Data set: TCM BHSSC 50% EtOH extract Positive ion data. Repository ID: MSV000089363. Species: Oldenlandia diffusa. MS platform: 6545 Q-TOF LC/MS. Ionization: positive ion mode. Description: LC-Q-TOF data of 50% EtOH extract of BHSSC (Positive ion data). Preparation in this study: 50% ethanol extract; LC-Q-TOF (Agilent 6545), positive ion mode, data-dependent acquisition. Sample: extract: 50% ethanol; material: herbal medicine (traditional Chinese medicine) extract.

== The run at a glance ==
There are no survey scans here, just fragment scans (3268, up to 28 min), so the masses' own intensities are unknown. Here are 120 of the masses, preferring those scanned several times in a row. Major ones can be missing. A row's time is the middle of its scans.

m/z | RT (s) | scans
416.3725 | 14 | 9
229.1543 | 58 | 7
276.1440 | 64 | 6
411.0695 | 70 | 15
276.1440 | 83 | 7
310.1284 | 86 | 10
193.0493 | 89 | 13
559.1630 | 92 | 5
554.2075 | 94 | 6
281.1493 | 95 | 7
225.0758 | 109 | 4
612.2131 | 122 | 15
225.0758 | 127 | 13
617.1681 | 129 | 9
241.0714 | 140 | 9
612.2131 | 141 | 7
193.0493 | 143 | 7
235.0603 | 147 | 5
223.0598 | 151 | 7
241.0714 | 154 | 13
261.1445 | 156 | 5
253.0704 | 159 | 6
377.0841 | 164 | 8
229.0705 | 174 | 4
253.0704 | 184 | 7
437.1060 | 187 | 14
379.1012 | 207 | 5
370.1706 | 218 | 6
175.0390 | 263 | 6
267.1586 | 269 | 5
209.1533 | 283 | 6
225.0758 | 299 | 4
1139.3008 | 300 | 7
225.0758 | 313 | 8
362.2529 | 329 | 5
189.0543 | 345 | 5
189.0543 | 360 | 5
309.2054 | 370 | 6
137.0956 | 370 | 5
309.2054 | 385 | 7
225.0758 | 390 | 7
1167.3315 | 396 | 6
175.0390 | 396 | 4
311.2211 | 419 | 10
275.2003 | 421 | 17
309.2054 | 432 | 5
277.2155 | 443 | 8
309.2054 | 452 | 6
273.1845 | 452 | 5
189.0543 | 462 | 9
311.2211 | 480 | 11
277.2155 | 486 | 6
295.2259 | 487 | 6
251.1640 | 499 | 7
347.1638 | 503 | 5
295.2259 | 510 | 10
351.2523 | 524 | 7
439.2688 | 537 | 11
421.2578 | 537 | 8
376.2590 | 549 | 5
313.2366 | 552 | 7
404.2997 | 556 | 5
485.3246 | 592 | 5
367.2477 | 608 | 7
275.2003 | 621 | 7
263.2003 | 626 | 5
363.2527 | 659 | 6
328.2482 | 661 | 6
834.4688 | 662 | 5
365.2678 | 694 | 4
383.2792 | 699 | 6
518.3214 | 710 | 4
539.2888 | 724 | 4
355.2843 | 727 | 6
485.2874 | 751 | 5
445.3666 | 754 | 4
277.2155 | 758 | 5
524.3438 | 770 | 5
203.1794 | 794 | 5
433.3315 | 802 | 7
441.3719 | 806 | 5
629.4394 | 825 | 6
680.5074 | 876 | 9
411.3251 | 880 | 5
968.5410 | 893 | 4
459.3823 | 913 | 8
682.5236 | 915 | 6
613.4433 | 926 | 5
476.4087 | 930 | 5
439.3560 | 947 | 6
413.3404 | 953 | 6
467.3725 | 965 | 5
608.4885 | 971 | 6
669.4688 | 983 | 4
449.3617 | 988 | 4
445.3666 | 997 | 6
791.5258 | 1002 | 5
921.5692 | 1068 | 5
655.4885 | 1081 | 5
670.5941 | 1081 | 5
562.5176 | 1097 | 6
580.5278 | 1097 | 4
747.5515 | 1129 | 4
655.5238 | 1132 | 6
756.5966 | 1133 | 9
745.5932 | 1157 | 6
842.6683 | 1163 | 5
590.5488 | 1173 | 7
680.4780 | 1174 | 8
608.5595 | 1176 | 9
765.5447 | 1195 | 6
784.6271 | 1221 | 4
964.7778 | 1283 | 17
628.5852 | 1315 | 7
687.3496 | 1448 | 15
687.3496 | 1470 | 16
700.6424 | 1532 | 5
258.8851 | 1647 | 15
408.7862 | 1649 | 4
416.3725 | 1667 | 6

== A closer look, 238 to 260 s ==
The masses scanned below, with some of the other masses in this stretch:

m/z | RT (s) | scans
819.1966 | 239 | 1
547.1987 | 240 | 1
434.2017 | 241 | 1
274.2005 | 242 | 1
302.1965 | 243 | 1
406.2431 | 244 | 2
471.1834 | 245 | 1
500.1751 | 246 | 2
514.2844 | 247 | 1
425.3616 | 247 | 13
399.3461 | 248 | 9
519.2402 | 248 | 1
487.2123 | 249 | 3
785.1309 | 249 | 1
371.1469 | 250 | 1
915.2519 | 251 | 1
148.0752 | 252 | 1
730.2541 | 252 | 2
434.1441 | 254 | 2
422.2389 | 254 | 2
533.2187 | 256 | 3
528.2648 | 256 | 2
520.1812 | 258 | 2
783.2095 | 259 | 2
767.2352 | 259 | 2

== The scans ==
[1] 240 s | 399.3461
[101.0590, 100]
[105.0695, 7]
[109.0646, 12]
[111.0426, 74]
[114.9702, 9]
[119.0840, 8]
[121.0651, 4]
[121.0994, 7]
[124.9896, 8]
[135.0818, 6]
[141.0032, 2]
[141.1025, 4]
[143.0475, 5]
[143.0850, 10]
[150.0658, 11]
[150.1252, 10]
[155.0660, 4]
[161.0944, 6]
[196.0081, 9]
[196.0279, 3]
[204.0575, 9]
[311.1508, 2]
Ion formula probably C24H47O4+. Estimated probability 0.90. Class: Fatty Acyls.
Chance of each structure for C24H46O4 [M+H]+: 0.14 bis(7-methyloctyl) hexanedioate, CC(C)CCCCCCOC(=O)CCCCC(=O)OCCCCCCC(C)C; 0.07 6-octadecoxy-6-oxohexanoic acid, CCCCCCCCCCCCCCCCCCOC(=O)CCCCC(=O)O; 0.06 dinonyl hexanedioate, CCCCCCCCCOC(=O)CCCCC(=O)OCCCCCCCCC; 0.04 6-(16-methylheptadecoxy)-6-oxohexanoic acid, CC(C)CCCCCCCCCCCCCCCOC(=O)CCCCC(=O)O; 0.03 6-O-decyl 1-O-octyl hexanedioate, CCCCCCCCCCOC(=O)CCCCC(=O)OCCCCCCCC; 0.66 something else
Assigned peaks: 101.0590 C5H9O2+; 105.0695 C8H9+; 109.0646 C7H9O+; 111.0426 C6H7O2+; 119.0840 C9H11+; 143.0850 C11H11+; 161.0944 C11H13O+

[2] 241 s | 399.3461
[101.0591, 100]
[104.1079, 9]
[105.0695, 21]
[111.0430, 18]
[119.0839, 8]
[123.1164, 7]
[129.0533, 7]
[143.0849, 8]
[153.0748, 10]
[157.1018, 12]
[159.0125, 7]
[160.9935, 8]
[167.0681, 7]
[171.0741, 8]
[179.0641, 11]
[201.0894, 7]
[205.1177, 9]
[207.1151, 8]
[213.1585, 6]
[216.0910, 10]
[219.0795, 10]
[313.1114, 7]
Likely formula C24H46O4 ([M+H]+, ion C24H47O4+). Estimated probability 0.79. Class: Fatty Acyls.
Chance of each structure for C24H46O4 [M+H]+: 0.06 bis(7-methyloctyl) hexanedioate, CC(C)CCCCCCOC(=O)CCCCC(=O)OCCCCCCC(C)C; 0.04 6-octadecoxy-6-oxohexanoic acid, CCCCCCCCCCCCCCCCCCOC(=O)CCCCC(=O)O; 0.03 dinonyl hexanedioate, CCCCCCCCCOC(=O)CCCCC(=O)OCCCCCCCCC; 0.87 something else
Assigned peaks: 101.0591 C5H9O2+; 105.0695 C8H9+; 111.0430 C6H7O2+; 123.1164 C9H15+; 129.0533 C6H9O3+; 143.0849 C11H11+

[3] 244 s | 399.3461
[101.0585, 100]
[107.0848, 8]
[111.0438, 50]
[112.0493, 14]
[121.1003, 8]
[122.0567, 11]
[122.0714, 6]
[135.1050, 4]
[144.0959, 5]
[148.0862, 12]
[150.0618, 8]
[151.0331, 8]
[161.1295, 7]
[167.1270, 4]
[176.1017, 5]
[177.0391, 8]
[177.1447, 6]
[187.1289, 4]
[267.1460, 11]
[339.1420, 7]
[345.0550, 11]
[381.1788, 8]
Likely formula C24H46O4 ([M+H]+, ion C24H47O4+). Estimated probability 0.79. Class: Fatty Acyls.
Chance of each structure for C24H46O4 [M+H]+: 0.18 bis(7-methyloctyl) hexanedioate, CC(C)CCCCCCOC(=O)CCCCC(=O)OCCCCCCC(C)C; 0.05 dinonyl hexanedioate, CCCCCCCCCOC(=O)CCCCC(=O)OCCCCCCCCC; 0.05 6-octadecoxy-6-oxohexanoic acid, CCCCCCCCCCCCCCCCCCOC(=O)CCCCC(=O)O; 0.03 6-(16-methylheptadecoxy)-6-oxohexanoic acid, CC(C)CCCCCCCCCCCCCCCOC(=O)CCCCC(=O)O; 0.03 6-O-decyl 1-O-octyl hexanedioate, CCCCCCCCCCOC(=O)CCCCC(=O)OCCCCCCCC; 0.66 something else
Assigned peaks: 101.0585 C5H9O2+; 107.0848 C8H11+; 111.0438 C6H7O2+

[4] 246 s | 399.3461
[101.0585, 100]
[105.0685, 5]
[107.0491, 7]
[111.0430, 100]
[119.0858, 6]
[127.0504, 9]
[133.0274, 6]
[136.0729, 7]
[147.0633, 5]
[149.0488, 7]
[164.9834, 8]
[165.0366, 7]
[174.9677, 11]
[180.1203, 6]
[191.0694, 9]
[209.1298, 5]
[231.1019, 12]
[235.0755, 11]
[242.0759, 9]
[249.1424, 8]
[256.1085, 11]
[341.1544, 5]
Likely formula C24H46O4 ([M+H]+, ion C24H47O4+). Estimated probability 0.78. Class: Fatty Acyls.
Chance of each structure for C24H46O4 [M+H]+: 0.15 bis(7-methyloctyl) hexanedioate, CC(C)CCCCCCOC(=O)CCCCC(=O)OCCCCCCC(C)C; 0.07 6-octadecoxy-6-oxohexanoic acid, CCCCCCCCCCCCCCCCCCOC(=O)CCCCC(=O)O; 0.05 dinonyl hexanedioate, CCCCCCCCCOC(=O)CCCCC(=O)OCCCCCCCCC; 0.03 6-O-decyl 1-O-octyl hexanedioate, CCCCCCCCCCOC(=O)CCCCC(=O)OCCCCCCCC; 0.70 something else
Assigned peaks: 101.0585 C5H9O2+; 105.0685 C8H9+; 107.0491 C7H7O+; 111.0430 C6H7O2+; 119.0858 C9H11+

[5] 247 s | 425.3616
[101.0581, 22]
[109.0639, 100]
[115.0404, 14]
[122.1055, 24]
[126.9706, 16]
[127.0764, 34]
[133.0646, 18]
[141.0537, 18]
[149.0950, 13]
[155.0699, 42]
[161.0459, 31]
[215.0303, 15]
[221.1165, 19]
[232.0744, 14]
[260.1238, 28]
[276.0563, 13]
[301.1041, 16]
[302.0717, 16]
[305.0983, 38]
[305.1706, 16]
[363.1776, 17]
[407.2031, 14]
[M+H]+ of C26H48O4; best candidate, uncertain: DINCH, CC(C)CCCCCCOC(=O)C1CCCCC1C(=O)OCCCCCCC(C)C.

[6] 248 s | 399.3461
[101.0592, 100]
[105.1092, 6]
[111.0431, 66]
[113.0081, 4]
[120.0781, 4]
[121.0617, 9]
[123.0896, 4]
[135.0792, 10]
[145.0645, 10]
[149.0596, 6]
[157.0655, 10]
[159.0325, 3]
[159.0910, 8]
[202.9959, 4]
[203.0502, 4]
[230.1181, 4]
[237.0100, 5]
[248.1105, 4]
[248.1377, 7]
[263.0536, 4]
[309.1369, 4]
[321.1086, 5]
Likely formula C24H46O4 ([M+H]+, ion C24H47O4+). Estimated probability 0.77. Class: Fatty Acyls.
Chance of each structure for C24H46O4 [M+H]+: 0.15 bis(7-methyloctyl) hexanedioate, CC(C)CCCCCCOC(=O)CCCCC(=O)OCCCCCCC(C)C; 0.07 6-octadecoxy-6-oxohexanoic acid, CCCCCCCCCCCCCCCCCCOC(=O)CCCCC(=O)O; 0.05 dinonyl hexanedioate, CCCCCCCCCOC(=O)CCCCC(=O)OCCCCCCCCC; 0.04 6-(16-methylheptadecoxy)-6-oxohexanoic acid, CC(C)CCCCCCCCCCCCCCCOC(=O)CCCCC(=O)O; 0.03 6-O-decyl 1-O-octyl hexanedioate, CCCCCCCCCCOC(=O)CCCCC(=O)OCCCCCCCC; 0.66 something else
Assigned peaks: 101.0592 C5H9O2+; 111.0431 C6H7O2+; 135.0792 C9H11O+

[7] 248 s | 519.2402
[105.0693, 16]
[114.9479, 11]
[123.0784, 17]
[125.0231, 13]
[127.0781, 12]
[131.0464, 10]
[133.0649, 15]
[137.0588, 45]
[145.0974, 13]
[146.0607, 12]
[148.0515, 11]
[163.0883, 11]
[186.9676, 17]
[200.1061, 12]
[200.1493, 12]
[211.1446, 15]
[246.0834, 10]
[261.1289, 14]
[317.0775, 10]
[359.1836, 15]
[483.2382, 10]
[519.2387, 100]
By mass alone: 125.0231 C6H5O3+, 105.0693 C8H9+. No confident formula. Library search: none.

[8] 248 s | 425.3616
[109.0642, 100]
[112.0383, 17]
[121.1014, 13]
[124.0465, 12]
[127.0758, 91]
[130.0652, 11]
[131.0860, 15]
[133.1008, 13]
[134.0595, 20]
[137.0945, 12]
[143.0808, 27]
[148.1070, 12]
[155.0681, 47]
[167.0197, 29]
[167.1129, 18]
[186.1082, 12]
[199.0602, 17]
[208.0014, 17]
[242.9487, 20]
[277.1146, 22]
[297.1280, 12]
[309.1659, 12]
[M+H]+ of C26H48O4; best candidate, uncertain: DINCH, CC(C)CCCCCCOC(=O)C1CCCCC1C(=O)OCCCCCCC(C)C. Much of the strong signal is not assigned to this ion.

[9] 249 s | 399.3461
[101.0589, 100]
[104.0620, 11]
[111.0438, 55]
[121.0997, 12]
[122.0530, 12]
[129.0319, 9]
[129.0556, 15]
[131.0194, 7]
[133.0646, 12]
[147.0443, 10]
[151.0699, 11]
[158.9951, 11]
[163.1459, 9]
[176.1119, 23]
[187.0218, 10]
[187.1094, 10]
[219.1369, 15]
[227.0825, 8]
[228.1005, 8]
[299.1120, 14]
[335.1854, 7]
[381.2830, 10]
Likely formula C24H46O4 ([M+H]+, ion C24H47O4+). Estimated probability 0.81. Class: Fatty Acyls.
Chance of each structure for C24H46O4 [M+H]+: 0.15 bis(7-methyloctyl) hexanedioate, CC(C)CCCCCCOC(=O)CCCCC(=O)OCCCCCCC(C)C; 0.06 6-octadecoxy-6-oxohexanoic acid, CCCCCCCCCCCCCCCCCCOC(=O)CCCCC(=O)O; 0.06 dinonyl hexanedioate, CCCCCCCCCOC(=O)CCCCC(=O)OCCCCCCCCC; 0.03 6-(16-methylheptadecoxy)-6-oxohexanoic acid, CC(C)CCCCCCCCCCCCCCCOC(=O)CCCCC(=O)O; 0.03 6-O-decyl 1-O-octyl hexanedioate, CCCCCCCCCCOC(=O)CCCCC(=O)OCCCCCCCC; 0.67 something else
Assigned peaks: 101.0589 C5H9O2+; 104.0620 C8H8+•; 111.0438 C6H7O2+; 133.0646 C9H9O+

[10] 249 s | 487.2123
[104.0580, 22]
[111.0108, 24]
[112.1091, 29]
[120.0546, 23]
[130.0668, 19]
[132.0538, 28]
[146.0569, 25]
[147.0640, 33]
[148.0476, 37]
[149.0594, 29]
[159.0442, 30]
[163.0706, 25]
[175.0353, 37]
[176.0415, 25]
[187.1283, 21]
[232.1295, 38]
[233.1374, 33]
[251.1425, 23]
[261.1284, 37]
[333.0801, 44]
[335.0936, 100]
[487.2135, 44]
By mass alone: 120.0546 C6H6N3+. No confident formula. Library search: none.

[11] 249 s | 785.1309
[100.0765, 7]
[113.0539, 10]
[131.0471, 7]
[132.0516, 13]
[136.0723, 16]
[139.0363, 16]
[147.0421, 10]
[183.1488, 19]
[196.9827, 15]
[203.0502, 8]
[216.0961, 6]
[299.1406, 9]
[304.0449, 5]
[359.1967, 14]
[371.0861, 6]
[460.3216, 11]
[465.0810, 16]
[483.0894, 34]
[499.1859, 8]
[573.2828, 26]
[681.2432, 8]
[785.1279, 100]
Ion formula probably C37H30NaO18+.

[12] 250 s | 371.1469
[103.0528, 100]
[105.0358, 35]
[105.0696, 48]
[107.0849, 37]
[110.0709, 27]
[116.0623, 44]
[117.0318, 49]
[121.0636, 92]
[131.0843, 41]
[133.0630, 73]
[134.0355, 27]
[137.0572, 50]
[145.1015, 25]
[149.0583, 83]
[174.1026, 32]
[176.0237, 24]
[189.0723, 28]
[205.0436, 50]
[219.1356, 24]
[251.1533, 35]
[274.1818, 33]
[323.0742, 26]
By mass alone: 131.0843 C10H11+, 110.0709 C5H8N3+, 107.0849 C8H11+, 105.0696 C8H9+. Often a marker: 110.0709 (histidine immonium); isomers are possible. No confident formula. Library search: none.

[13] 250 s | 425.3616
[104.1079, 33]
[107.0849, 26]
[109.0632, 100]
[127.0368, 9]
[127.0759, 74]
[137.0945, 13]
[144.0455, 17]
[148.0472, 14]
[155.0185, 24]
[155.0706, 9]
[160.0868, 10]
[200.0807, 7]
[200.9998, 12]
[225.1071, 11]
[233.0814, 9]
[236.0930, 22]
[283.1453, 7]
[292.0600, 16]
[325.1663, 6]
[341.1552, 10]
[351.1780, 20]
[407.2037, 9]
Ion formula probably C26H49O4+. Much of the strong signal is not assigned to this ion.

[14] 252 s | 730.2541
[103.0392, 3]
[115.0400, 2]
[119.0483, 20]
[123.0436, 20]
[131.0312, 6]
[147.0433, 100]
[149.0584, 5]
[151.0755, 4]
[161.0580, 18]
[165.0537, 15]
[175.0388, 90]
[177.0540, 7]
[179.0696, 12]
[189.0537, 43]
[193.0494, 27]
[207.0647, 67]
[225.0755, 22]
Likely formula C32H40O18 ([M+NH4]+, ion C32H44NO18+). Estimated probability 0.93. Class: Prenol lipids.
Assigned peaks: 119.0483 C8H7O+; 123.0436 C7H7O2+; 147.0433 C9H7O2+; 149.0584 C9H9O2+; 151.0755 C9H11O2+; 161.0580 C10H9O2+; 165.0537 C9H9O3+; 175.0388 C10H7O3+; 177.0540 C10H9O3+; 179.0696 C10H11O3+; 189.0537 C11H9O3+; 193.0494 C10H9O4+; 207.0647 C11H11O4+; 225.0755 C11H13O5+

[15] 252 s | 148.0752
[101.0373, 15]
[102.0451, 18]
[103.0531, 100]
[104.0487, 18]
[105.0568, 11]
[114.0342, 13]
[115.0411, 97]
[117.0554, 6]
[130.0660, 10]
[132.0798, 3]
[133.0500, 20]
Likely formula C9H9NO ([M+H]+, ion C9H10NO+). Estimated probability 1.00.
Assigned peaks: 101.0373 C8H5+ loss of CH5NO; 102.0451 C8H6+•; 103.0531 C8H7+ loss of CH3NO; 104.0487 C7H6N+ loss of C2H4O; 115.0411 C8H5N+•

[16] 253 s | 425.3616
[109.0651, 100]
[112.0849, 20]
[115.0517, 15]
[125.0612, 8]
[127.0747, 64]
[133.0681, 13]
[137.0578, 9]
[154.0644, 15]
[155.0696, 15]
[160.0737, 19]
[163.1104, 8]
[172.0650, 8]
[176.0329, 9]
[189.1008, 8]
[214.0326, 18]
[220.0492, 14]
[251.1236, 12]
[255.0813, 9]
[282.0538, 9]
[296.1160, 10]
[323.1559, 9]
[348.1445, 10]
[M+H]+ of C26H48O4; best candidate, uncertain: DINCH, CC(C)CCCCCCOC(=O)C1CCCCC1C(=O)OCCCCCCC(C)C. Estimated probability 0.56.
Chance of each structure for C26H48O4 [M+H]+: 0.56 DINCH, CC(C)CCCCCCOC(=O)C1CCCCC1C(=O)OCCCCCCC(C)C; 0.04 dinonyl cyclohexane-1,2-dicarboxylate, CCCCCCCCCOC(=O)C1CCCCC1C(=O)OCCCCCCCCC; 0.40 something else
Assigned peaks: 109.0651 C7H9O+; 127.0747 C7H11O2+; 155.0696 C8H11O3+; 163.1104 C11H15O+

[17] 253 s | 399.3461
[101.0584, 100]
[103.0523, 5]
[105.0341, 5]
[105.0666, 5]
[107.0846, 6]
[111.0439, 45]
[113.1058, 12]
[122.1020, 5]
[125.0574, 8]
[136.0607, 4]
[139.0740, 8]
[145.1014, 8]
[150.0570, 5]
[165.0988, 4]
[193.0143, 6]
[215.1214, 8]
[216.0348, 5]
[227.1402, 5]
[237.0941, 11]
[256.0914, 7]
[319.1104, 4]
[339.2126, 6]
Likely formula C24H46O4 ([M+H]+, ion C24H47O4+). Estimated probability 0.80. Class: Fatty Acyls.
Chance of each structure for C24H46O4 [M+H]+: 0.18 bis(7-methyloctyl) hexanedioate, CC(C)CCCCCCOC(=O)CCCCC(=O)OCCCCCCC(C)C; 0.06 dinonyl hexanedioate, CCCCCCCCCOC(=O)CCCCC(=O)OCCCCCCCCC; 0.06 6-octadecoxy-6-oxohexanoic acid, CCCCCCCCCCCCCCCCCCOC(=O)CCCCC(=O)O; 0.04 6-(16-methylheptadecoxy)-6-oxohexanoic acid, CC(C)CCCCCCCCCCCCCCCOC(=O)CCCCC(=O)O; 0.03 6-O-decyl 1-O-octyl hexanedioate, CCCCCCCCCCOC(=O)CCCCC(=O)OCCCCCCCC; 0.63 something else
Assigned peaks: 101.0584 C5H9O2+; 107.0846 C8H11+; 111.0439 C6H7O2+; 139.0740 C8H11O2+; 145.1014 C11H13+

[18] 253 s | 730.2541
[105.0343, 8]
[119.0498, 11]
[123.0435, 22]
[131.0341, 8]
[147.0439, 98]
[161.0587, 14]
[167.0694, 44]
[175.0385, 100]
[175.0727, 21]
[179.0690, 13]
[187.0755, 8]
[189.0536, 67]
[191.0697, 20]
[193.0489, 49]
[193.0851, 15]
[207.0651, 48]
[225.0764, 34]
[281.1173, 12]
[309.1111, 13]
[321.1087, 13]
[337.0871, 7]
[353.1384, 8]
Composition C32H44NO18+; not identified further. Estimated probability 0.97. Class: Prenol lipids.
Assigned peaks: 123.0435 C7H7O2+; 131.0341 C5H7O4+; 147.0439 C9H7O2+; 161.0587 C10H9O2+; 167.0694 C9H11O3+; 175.0385 C10H7O3+; 179.0690 C10H11O3+; 189.0536 C11H9O3+; 191.0697 C11H11O3+; 193.0489 C10H9O4+; 193.0851 C11H13O3+; 207.0651 C11H11O4+; 225.0764 C14H11NO2+•; 309.1111 C19H17O4+

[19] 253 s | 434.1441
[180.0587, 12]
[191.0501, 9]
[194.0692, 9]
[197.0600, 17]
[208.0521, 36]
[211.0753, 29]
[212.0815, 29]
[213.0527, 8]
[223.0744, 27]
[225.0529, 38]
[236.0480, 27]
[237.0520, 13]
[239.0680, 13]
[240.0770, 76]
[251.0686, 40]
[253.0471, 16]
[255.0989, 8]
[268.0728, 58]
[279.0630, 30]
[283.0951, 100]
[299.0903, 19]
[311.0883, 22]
No confident formula. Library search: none.

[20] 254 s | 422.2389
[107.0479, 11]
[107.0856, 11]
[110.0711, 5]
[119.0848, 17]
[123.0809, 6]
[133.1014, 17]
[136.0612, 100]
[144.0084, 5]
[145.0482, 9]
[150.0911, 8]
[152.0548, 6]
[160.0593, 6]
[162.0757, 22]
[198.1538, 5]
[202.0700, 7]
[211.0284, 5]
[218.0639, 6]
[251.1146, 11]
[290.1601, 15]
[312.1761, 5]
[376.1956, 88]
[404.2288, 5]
Ion formula probably C20H32N5O5+. Estimated probability 0.57.
Chance of each structure for C20H31N5O5 [M+H]+: 0.38 CCCCCCCCCC(=O)OCC1OC(n2cnc3c(N)ncnc32)C(O)C1O; 0.62 something else
Assigned peaks: 107.0479 C7H7O+; 107.0856 C8H11+; 110.0711 C5H8N3+; 119.0848 C9H11+; 136.0612 C5H6N5+; 145.0482 C6H9O4+; 150.0911 C9H12NO+; 152.0548 C4H10NO5+; 160.0593 C6H10NO4+; 202.0700 C8H12NO5+; 251.1146 C13H17NO4+•; 290.1601 C14H20N5O2+ loss of C6H12O3; 376.1956 C18H26N5O4+ loss of C2H6O; 404.2288 C20H30N5O4+ loss of H2O

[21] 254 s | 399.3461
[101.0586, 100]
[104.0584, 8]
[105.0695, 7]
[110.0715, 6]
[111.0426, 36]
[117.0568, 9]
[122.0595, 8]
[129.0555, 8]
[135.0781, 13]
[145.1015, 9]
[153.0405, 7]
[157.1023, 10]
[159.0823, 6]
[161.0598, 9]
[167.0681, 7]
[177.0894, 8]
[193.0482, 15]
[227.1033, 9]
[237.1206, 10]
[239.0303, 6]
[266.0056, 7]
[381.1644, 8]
Likely formula C24H46O4 ([M+H]+, ion C24H47O4+). Estimated probability 0.79. Class: Fatty Acyls.
Chance of each structure for C24H46O4 [M+H]+: 0.13 bis(7-methyloctyl) hexanedioate, CC(C)CCCCCCOC(=O)CCCCC(=O)OCCCCCCC(C)C; 0.09 6-octadecoxy-6-oxohexanoic acid, CCCCCCCCCCCCCCCCCCOC(=O)CCCCC(=O)O; 0.05 dinonyl hexanedioate, CCCCCCCCCOC(=O)CCCCC(=O)OCCCCCCCCC; 0.05 bis(2,2-dimethylheptyl) hexanedioate, CCCCCC(C)(C)COC(=O)CCCCC(=O)OCC(C)(C)CCCCC; 0.04 6-(16-methylheptadecoxy)-6-oxohexanoic acid, CC(C)CCCCCCCCCCCCCCCOC(=O)CCCCC(=O)O; 0.64 something else
Assigned peaks: 101.0586 C5H9O2+; 105.0695 C8H9+; 111.0426 C6H7O2+

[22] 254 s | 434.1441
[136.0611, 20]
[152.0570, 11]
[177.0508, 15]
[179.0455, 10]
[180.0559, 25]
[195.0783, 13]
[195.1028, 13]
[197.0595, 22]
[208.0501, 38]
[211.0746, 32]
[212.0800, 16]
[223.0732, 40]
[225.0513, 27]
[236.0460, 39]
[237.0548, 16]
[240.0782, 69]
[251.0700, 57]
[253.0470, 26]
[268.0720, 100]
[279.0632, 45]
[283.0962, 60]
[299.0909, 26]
By mass alone: 136.0611 C5H6N5+. Often a marker: 136.0611 (protonated adenine); isomers are possible. No confident formula. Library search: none.

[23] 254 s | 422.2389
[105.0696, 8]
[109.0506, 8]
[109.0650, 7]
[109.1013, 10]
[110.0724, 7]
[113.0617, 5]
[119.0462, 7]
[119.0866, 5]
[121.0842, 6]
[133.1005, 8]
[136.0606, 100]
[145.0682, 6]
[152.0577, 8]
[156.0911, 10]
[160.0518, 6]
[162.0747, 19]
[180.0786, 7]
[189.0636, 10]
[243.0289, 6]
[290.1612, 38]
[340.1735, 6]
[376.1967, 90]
Ion formula probably C20H32N5O5+. Estimated probability 0.57.
Chance of each structure for C20H31N5O5 [M+H]+: 0.34 CCCCCCCCCC(=O)OCC1OC(n2cnc3c(N)ncnc32)C(O)C1O; 0.66 something else
Assigned peaks: 105.0696 C8H9+; 109.0506 C4H5N4+; 109.0650 C7H9O+; 109.1013 C8H13+; 162.0747 C6H12NO4+; 189.0636 C8H7N5O+•; 290.1612 C16H22N2O3+•; 376.1967 C18H26N5O4+ loss of C2H6O

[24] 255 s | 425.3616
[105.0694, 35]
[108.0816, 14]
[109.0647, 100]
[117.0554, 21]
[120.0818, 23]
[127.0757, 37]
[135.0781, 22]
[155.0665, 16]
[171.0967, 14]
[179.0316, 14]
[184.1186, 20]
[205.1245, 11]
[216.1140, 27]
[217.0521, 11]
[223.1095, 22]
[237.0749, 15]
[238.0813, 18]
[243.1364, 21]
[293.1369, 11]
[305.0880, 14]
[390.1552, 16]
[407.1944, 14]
By mass alone: 109.0647 C7H9O+, 105.0694 C8H9+. No confident formula. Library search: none.

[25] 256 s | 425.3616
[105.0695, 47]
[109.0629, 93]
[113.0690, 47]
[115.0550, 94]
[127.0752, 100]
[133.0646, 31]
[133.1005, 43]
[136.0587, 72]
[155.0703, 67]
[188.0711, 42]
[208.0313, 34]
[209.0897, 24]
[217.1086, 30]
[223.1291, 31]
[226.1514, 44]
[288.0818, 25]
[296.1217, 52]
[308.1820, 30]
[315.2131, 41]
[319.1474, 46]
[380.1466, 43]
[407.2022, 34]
[M+H]+ of C26H48O4; best candidate, uncertain: DINCH, CC(C)CCCCCCOC(=O)C1CCCCC1C(=O)OCCCCCCC(C)C. Much of the strong signal is not assigned to this ion.

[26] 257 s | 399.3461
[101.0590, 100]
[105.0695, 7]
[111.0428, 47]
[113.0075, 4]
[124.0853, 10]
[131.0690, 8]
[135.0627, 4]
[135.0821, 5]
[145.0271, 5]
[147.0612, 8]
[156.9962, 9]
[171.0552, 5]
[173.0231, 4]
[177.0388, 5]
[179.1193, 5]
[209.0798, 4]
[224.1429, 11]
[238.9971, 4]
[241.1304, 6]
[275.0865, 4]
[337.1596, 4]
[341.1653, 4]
Likely formula C24H46O4 ([M+H]+, ion C24H47O4+). Estimated probability 0.71. Class: Fatty Acyls.
Chance of each structure for C24H46O4 [M+H]+: 0.13 bis(7-methyloctyl) hexanedioate, CC(C)CCCCCCOC(=O)CCCCC(=O)OCCCCCCC(C)C; 0.09 6-octadecoxy-6-oxohexanoic acid, CCCCCCCCCCCCCCCCCCOC(=O)CCCCC(=O)O; 0.04 dinonyl hexanedioate, CCCCCCCCCOC(=O)CCCCC(=O)OCCCCCCCCC; 0.03 6-(16-methylheptadecoxy)-6-oxohexanoic acid, CC(C)CCCCCCCCCCCCCCCOC(=O)CCCCC(=O)O; 0.71 something else
Assigned peaks: 101.0590 C5H9O2+; 105.0695 C8H9+; 111.0428 C6H7O2+; 131.0690 C6H11O3+

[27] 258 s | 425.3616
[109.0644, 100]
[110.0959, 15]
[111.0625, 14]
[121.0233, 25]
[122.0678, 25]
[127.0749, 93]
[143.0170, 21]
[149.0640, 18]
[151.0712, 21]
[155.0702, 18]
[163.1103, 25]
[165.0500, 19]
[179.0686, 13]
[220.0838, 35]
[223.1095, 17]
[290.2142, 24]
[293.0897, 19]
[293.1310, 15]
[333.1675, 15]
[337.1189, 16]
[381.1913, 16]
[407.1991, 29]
[M+H]+ of C26H48O4; best candidate, uncertain: DINCH, CC(C)CCCCCCOC(=O)C1CCCCC1C(=O)OCCCCCCC(C)C. Much of the strong signal is not assigned to this ion.

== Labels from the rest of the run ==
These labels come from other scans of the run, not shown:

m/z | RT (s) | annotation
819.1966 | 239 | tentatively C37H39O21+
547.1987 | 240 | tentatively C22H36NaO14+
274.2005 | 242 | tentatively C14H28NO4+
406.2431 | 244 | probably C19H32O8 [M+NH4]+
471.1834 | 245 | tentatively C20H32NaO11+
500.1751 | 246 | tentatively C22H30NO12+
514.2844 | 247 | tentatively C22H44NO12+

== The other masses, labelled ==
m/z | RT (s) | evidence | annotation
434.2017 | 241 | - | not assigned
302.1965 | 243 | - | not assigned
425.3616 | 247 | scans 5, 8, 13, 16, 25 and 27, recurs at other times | tentatively DINCH, C26H48O4 [M+H]+, usually a lab contaminant (perhaps background, or a peak's tail)
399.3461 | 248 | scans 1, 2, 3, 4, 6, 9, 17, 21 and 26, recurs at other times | probably C24H46O4 [M+H]+ (perhaps background, or a peak's tail)
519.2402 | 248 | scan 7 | not assigned
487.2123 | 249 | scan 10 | not assigned
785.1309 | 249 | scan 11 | tentatively C37H30NaO18+
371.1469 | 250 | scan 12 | not assigned
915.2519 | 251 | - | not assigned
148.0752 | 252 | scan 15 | probably C9H9NO [M+H]+
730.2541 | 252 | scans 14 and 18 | probably C32H40O18 [M+NH4]+
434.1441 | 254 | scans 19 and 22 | not assigned
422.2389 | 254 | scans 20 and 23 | tentatively C20H32N5O5+
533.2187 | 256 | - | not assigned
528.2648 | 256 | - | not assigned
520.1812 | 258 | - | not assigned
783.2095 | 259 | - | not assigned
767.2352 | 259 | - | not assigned